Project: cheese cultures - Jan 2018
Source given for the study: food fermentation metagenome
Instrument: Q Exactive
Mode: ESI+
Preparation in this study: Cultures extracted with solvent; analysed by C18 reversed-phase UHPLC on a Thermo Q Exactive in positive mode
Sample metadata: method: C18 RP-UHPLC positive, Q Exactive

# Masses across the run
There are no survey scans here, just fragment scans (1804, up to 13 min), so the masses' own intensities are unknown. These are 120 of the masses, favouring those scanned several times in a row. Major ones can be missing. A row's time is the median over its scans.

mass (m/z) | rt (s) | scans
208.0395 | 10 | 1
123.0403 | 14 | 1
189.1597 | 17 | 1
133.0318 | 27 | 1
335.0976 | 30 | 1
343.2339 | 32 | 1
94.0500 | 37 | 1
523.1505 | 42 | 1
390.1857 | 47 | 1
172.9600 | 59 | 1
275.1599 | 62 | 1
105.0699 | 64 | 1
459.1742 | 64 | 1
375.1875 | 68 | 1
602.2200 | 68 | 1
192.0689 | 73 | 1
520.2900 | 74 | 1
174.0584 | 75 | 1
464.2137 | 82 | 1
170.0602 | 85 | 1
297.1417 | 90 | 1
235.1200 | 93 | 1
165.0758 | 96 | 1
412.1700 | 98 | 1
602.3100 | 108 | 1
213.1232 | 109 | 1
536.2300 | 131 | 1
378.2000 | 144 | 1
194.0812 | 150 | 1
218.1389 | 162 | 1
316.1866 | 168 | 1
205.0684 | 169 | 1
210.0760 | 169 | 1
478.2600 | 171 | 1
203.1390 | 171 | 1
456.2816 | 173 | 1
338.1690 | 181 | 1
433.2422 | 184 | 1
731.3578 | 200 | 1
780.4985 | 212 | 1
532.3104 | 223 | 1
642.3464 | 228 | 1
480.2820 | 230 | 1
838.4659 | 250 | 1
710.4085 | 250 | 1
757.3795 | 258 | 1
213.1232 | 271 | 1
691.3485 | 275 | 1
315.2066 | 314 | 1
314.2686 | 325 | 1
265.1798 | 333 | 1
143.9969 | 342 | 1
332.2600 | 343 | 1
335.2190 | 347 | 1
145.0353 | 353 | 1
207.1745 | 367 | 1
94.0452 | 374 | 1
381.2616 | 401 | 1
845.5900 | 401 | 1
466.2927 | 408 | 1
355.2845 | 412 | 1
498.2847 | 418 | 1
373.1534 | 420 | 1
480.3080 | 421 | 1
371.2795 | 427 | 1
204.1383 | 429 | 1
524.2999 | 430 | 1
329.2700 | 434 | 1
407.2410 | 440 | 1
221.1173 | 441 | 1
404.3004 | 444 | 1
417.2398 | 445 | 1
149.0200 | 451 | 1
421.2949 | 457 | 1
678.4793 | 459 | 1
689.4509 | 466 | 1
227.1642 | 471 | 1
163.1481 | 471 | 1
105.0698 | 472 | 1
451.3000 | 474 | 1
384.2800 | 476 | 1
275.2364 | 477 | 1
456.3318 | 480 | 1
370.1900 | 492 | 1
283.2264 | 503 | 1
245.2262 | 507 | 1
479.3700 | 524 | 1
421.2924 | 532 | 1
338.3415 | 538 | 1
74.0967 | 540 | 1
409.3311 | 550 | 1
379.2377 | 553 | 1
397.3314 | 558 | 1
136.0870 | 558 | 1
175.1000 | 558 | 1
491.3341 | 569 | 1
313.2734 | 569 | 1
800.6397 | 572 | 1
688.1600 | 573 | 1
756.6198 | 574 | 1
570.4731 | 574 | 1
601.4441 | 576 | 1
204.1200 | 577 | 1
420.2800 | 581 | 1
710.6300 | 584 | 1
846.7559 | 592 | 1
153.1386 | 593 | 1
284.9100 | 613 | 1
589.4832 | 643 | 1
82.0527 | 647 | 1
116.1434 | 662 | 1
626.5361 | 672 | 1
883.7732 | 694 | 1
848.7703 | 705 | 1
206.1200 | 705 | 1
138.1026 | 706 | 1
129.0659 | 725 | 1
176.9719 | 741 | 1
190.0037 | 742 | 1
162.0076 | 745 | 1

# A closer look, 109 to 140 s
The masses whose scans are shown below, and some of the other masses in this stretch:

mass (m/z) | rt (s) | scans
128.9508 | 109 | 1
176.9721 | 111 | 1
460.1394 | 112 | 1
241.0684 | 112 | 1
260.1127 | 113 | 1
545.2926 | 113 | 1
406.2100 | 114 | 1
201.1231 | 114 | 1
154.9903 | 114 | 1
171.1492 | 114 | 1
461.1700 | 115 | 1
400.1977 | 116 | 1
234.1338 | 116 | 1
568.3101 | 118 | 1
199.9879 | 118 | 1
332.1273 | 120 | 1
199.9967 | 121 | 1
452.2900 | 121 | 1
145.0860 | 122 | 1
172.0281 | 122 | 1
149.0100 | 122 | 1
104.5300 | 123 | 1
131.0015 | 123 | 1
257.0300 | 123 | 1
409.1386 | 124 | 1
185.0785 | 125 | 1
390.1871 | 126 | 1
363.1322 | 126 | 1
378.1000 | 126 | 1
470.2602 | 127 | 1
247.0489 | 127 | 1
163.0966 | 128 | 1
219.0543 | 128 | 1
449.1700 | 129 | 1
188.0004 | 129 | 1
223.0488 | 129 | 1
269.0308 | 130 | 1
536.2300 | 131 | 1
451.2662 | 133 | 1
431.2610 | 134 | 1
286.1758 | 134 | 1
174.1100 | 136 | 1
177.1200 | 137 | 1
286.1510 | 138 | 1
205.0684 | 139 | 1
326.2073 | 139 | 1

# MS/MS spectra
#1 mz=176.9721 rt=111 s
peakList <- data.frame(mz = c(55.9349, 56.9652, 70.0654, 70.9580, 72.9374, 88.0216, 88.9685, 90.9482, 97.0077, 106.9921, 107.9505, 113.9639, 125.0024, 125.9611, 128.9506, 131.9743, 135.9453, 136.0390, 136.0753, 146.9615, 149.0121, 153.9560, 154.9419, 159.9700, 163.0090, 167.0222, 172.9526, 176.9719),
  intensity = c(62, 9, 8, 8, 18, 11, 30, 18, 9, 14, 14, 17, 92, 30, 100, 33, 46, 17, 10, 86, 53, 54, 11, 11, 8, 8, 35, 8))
Reads as inorganic or metal-containing ion.

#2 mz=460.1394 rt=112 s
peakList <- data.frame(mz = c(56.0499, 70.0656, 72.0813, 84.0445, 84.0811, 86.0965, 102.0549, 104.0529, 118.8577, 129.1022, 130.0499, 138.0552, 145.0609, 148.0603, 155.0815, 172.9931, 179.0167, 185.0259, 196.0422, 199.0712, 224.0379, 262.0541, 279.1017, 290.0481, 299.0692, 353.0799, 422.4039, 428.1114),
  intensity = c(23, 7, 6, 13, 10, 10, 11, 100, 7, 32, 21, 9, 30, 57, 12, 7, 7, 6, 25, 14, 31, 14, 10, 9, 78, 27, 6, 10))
By mass alone: 145.0609 C5H9N2O3+, 130.0499 C5H8NO3+, 129.1022 C6H13N2O+, 84.0445 C4H6NO+, 56.0499 C3H6N+. Tentative formulas, best first: C18H26N3O9S+ 0.14.

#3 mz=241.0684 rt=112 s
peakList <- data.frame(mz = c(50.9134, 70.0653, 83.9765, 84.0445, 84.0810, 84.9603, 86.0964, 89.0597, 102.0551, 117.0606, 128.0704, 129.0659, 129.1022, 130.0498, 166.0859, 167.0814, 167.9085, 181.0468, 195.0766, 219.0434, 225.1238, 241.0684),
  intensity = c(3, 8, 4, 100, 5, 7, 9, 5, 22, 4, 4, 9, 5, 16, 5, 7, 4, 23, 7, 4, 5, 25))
Precursor loses C2H4O2 to 181.0468. The ion is C9H14NaO6+. This scan alone may not settle the call. Some main peaks are unassigned, so the spectrum may be mixed.

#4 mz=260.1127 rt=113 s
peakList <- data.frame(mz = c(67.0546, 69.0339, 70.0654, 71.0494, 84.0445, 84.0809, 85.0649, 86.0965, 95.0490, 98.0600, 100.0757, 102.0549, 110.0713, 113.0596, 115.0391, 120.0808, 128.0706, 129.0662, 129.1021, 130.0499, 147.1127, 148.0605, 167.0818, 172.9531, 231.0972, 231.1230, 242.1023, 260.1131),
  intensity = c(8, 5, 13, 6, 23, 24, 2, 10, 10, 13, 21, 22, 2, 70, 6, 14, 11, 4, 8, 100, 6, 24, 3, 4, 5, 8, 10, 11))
The ion is C11H18NO6+. Class: Carboxylic acids and derivatives.

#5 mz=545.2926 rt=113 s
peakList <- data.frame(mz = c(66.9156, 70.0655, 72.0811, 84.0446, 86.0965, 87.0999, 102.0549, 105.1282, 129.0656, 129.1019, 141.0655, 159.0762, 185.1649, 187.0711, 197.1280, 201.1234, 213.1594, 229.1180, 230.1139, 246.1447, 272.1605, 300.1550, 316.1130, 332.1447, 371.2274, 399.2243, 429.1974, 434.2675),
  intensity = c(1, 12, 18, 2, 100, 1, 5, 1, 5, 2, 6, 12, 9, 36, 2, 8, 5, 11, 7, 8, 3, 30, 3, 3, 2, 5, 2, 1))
Tentative composition C23H41N6O9+. The call may need more than this one scan.

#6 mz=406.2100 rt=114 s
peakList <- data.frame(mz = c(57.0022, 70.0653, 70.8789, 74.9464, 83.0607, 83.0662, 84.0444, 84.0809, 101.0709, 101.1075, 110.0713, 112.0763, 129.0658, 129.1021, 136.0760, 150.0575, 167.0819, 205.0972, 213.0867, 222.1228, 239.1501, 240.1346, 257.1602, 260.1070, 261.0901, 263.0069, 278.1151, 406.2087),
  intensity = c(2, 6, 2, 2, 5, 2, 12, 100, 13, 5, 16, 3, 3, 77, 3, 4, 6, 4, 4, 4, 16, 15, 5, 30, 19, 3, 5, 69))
By mass alone: 129.1021 C6H13N2O+, 110.0713 C5H8N3+, 101.0709 C4H9N2O+, 84.0809 C5H10N+, 84.0444 C4H6NO+. Commonly read as 110.0713 (histidine immonium), 84.0809 (lysine or pipecolate immonium), though other structures fit.

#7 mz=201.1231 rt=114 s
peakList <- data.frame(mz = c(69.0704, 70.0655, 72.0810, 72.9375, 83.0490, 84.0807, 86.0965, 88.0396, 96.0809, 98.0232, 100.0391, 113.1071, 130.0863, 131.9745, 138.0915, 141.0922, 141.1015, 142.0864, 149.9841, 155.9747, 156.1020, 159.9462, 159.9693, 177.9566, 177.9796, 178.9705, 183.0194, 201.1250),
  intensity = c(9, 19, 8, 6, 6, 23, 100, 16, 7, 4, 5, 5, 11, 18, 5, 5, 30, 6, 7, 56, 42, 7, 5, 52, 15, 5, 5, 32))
Precursor loses CH3NO to 156.1020, C2H4O2 to 141.1015. Ion C9H17N2O3+, likely [M+H]+ of C9H16N2O3; structure open.

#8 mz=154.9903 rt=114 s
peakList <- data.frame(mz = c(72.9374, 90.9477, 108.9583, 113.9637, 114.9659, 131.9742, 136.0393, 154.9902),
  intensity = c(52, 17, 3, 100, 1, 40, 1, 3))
Reads as inorganic or metal-containing ion.

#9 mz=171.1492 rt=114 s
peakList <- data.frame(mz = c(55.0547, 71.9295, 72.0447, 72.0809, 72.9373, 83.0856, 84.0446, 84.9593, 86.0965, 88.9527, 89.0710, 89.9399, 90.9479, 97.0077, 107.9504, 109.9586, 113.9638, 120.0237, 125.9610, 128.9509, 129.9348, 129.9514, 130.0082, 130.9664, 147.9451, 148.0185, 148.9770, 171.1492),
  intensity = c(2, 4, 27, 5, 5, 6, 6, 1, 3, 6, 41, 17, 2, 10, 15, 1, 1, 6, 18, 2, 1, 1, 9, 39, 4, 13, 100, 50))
Tentative composition C9H19N2O+. Some main peaks are unassigned, so the spectrum may be mixed.

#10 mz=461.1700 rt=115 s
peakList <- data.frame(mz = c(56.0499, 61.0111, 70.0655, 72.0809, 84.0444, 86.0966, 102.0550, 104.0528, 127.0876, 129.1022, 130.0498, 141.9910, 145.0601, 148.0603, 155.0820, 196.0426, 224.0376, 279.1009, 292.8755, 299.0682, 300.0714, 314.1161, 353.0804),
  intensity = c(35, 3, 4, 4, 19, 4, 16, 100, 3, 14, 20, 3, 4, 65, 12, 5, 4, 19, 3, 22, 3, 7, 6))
By mass alone: 130.0498 C5H8NO3+, 129.1022 C6H13N2O+, 102.0550 C4H8NO2+, 84.0444 C4H6NO+, 56.0499 C3H6N+. Commonly read as 84.0444 (glutamate or glutamine fragment), though other structures fit. Tentative formulas, best first: C18H29N4O8S+ 0.10.

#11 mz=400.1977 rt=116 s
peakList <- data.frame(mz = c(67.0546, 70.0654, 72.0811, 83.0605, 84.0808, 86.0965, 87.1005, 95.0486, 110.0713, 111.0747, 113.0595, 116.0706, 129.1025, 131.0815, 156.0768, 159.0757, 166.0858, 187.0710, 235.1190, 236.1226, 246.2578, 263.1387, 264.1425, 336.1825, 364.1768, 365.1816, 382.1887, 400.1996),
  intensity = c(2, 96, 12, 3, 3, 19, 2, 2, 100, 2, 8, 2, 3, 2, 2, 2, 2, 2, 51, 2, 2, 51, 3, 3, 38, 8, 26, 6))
Precursor loses 2 H2O to 364.1768. Tentatively NC(Cc1cnc[nH]1)C(=O)N1CCCC1C(=O)NC(Cc1ccccc1)C(=O)O or a related isomer (C20H25N5O4, [M+H]+).

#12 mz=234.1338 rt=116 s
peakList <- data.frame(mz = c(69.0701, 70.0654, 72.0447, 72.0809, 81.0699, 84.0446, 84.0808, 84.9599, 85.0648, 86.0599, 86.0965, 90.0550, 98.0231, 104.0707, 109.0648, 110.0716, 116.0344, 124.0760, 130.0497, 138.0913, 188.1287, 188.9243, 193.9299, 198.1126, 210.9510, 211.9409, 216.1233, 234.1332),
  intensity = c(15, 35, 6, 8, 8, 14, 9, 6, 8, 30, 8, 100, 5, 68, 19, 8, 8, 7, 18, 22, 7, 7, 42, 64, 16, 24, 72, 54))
Ion C10H20NO5+, likely [M+H]+ of C10H19NO5; structure open.
Possible structures for C10H19NO5 [M+H]+ (probability): 0.17 CC(O)C(C)(C)C(O)C(=O)NCCC(=O)O | 0.83 not listed

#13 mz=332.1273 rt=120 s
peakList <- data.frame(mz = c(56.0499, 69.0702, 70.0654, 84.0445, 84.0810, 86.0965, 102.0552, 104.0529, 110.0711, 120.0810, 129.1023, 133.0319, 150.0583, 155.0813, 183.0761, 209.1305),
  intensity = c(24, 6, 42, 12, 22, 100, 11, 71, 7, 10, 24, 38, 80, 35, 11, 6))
Ion C13H22N3O5S+, likely [M+H]+ of C13H21N3O5S; structure open.
Possible structures (probability): 0.19 CSCCC(NC(=O)C(C)NC(=O)C1CCC(=O)N1)C(=O)O as [M+H]+ (in silico) | 0.07 Glu-Ala-Met, CSCCC(NC(=O)C(C)NC(=O)C(N)CCC(=O)O)C(=O)O as [M+H-H2O]+ | 0.74 not listed

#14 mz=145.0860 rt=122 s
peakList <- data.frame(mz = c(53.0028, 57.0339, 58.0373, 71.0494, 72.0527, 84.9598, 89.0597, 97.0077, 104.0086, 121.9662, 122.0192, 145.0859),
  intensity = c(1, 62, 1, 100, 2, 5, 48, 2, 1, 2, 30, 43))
The ion is C7H13O3+.

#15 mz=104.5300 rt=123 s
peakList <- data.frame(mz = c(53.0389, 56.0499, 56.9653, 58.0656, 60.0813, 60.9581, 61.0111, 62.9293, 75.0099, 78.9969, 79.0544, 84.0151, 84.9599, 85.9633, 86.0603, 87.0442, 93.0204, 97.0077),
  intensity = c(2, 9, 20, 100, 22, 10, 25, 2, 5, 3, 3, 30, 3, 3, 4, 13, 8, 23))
Unknown.

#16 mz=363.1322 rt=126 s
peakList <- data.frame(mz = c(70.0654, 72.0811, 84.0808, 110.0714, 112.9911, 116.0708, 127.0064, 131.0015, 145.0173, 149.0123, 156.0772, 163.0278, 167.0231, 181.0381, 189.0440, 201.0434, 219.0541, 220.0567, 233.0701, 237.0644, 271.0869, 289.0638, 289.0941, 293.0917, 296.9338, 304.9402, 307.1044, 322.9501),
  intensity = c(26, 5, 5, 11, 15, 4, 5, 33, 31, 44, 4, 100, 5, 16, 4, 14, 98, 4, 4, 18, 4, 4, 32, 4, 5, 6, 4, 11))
By mass alone: 110.0714 C5H8N3+, 72.0811 C4H10N+, 70.0654 C4H8N+. Commonly read as 70.0654 (proline immonium), though other structures fit.

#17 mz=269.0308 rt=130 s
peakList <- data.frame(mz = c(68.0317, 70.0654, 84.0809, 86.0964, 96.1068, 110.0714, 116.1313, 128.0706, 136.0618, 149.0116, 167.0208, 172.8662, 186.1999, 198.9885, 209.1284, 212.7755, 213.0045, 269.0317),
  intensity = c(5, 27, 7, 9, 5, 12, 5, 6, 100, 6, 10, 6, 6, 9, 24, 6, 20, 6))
By mass alone: 136.0618 C5H6N5+. Commonly read as 136.0618 (protonated adenine), though other structures fit.

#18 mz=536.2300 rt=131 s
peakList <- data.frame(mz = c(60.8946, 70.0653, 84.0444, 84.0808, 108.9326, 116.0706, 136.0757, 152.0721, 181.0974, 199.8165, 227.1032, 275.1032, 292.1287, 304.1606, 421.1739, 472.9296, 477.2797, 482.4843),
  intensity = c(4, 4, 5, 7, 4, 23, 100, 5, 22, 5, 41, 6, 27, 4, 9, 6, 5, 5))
By mass alone: 136.0757 C8H10NO+, 116.0706 C5H10NO2+, 84.0808 C5H10N+, 84.0444 C4H6NO+. Commonly read as 136.0757 (tyrosine immonium), though other structures fit.

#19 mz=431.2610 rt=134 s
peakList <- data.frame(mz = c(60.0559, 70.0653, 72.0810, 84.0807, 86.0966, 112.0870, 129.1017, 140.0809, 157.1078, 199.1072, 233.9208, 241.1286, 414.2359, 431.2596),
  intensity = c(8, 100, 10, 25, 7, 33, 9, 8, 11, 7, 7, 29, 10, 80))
Ion C18H35N6O6+, likely [M+H]+ of C18H34N6O6; structure open.

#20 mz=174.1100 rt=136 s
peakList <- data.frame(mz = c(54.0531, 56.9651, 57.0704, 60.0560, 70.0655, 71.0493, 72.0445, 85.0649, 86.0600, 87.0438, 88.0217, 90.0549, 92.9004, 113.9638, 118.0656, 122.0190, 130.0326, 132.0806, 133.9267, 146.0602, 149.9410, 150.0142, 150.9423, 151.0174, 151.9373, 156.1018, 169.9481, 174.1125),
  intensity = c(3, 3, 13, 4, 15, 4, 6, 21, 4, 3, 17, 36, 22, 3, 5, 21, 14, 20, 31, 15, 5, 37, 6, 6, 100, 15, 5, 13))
Unassigned.

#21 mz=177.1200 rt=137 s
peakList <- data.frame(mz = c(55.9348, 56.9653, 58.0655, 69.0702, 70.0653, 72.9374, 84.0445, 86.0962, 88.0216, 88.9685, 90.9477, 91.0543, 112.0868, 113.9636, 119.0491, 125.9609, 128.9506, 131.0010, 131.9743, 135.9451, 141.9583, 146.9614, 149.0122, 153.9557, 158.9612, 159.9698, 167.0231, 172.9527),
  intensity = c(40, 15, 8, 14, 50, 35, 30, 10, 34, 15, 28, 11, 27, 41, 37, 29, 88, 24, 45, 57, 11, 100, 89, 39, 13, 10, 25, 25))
Unassigned.

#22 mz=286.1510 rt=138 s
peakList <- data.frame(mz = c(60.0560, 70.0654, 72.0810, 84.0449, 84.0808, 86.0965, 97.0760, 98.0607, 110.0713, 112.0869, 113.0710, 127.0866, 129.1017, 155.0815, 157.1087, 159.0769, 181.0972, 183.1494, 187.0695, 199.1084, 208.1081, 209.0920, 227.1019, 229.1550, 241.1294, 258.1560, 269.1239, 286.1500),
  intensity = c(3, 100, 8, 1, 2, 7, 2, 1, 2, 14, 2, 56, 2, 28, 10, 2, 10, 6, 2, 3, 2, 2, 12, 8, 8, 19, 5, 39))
Ion C11H20N5O4+, likely [M+H]+ of C11H19N5O4; structure open.
Possible structures for C11H19N5O4 [M+H]+ (probability): 0.09 NCC(=O)N1CCCC1C(=O)NCC(=O)NCC(N)=O | 0.06 cyclo(L-arginyl-glutamyl), N=C(N)NCCCC1NC(=O)C(CCC(=O)O)NC1=O | 0.85 not listed

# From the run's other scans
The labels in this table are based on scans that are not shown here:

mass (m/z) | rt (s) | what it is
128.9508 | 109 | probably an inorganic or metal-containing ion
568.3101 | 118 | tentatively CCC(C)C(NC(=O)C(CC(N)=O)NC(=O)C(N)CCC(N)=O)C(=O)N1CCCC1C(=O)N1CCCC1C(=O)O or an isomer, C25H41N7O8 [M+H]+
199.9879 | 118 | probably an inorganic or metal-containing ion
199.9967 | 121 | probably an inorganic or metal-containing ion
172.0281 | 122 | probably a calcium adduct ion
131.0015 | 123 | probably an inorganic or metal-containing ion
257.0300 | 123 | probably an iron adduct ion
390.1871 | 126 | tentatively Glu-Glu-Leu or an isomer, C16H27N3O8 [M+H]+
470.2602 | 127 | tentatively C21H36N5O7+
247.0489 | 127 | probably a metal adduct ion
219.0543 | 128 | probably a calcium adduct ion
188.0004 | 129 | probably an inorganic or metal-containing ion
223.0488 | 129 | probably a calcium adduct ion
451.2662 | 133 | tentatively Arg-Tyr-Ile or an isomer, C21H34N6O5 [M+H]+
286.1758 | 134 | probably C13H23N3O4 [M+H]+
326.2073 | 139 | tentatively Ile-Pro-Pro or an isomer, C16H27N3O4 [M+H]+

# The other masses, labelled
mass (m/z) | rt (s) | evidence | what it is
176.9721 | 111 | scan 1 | probably an inorganic or metal-containing ion
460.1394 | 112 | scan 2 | unassigned
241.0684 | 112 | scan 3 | probably C9H14NaO6+ (the spectrum may be mixed)
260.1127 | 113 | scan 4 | C11H18NO6+
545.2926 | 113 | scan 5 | tentatively C23H41N6O9+
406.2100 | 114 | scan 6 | unassigned
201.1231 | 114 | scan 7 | probably C9H16N2O3 [M+H]+
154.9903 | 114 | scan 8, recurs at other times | probably an inorganic or metal-containing ion (perhaps background, or a peak's tail)
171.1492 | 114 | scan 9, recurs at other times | tentatively C9H19N2O+ (the spectrum may be mixed) (perhaps background, or a peak's tail)
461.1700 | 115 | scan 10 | unassigned
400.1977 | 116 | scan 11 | tentatively NC(Cc1cnc[nH]1)C(=O)N1CCCC1C(=O)NC(Cc1ccccc1)C(=O)O or an isomer, C20H25N5O4 [M+H]+
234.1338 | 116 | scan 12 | probably C10H19NO5 [M+H]+
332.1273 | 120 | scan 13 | probably C13H21N3O5S [M+H]+
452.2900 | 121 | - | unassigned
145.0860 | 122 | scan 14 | C7H13O3+
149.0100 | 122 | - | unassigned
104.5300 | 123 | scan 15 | unassigned
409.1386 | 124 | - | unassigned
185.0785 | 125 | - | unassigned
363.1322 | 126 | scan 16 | unassigned
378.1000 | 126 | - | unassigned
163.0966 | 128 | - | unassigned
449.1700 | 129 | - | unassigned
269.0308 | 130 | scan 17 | unassigned
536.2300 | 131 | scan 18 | unassigned
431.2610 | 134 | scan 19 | probably C18H34N6O6 [M+H]+
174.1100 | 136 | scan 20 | unassigned
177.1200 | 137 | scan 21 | unassigned
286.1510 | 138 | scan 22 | probably C11H19N5O4 [M+H]+
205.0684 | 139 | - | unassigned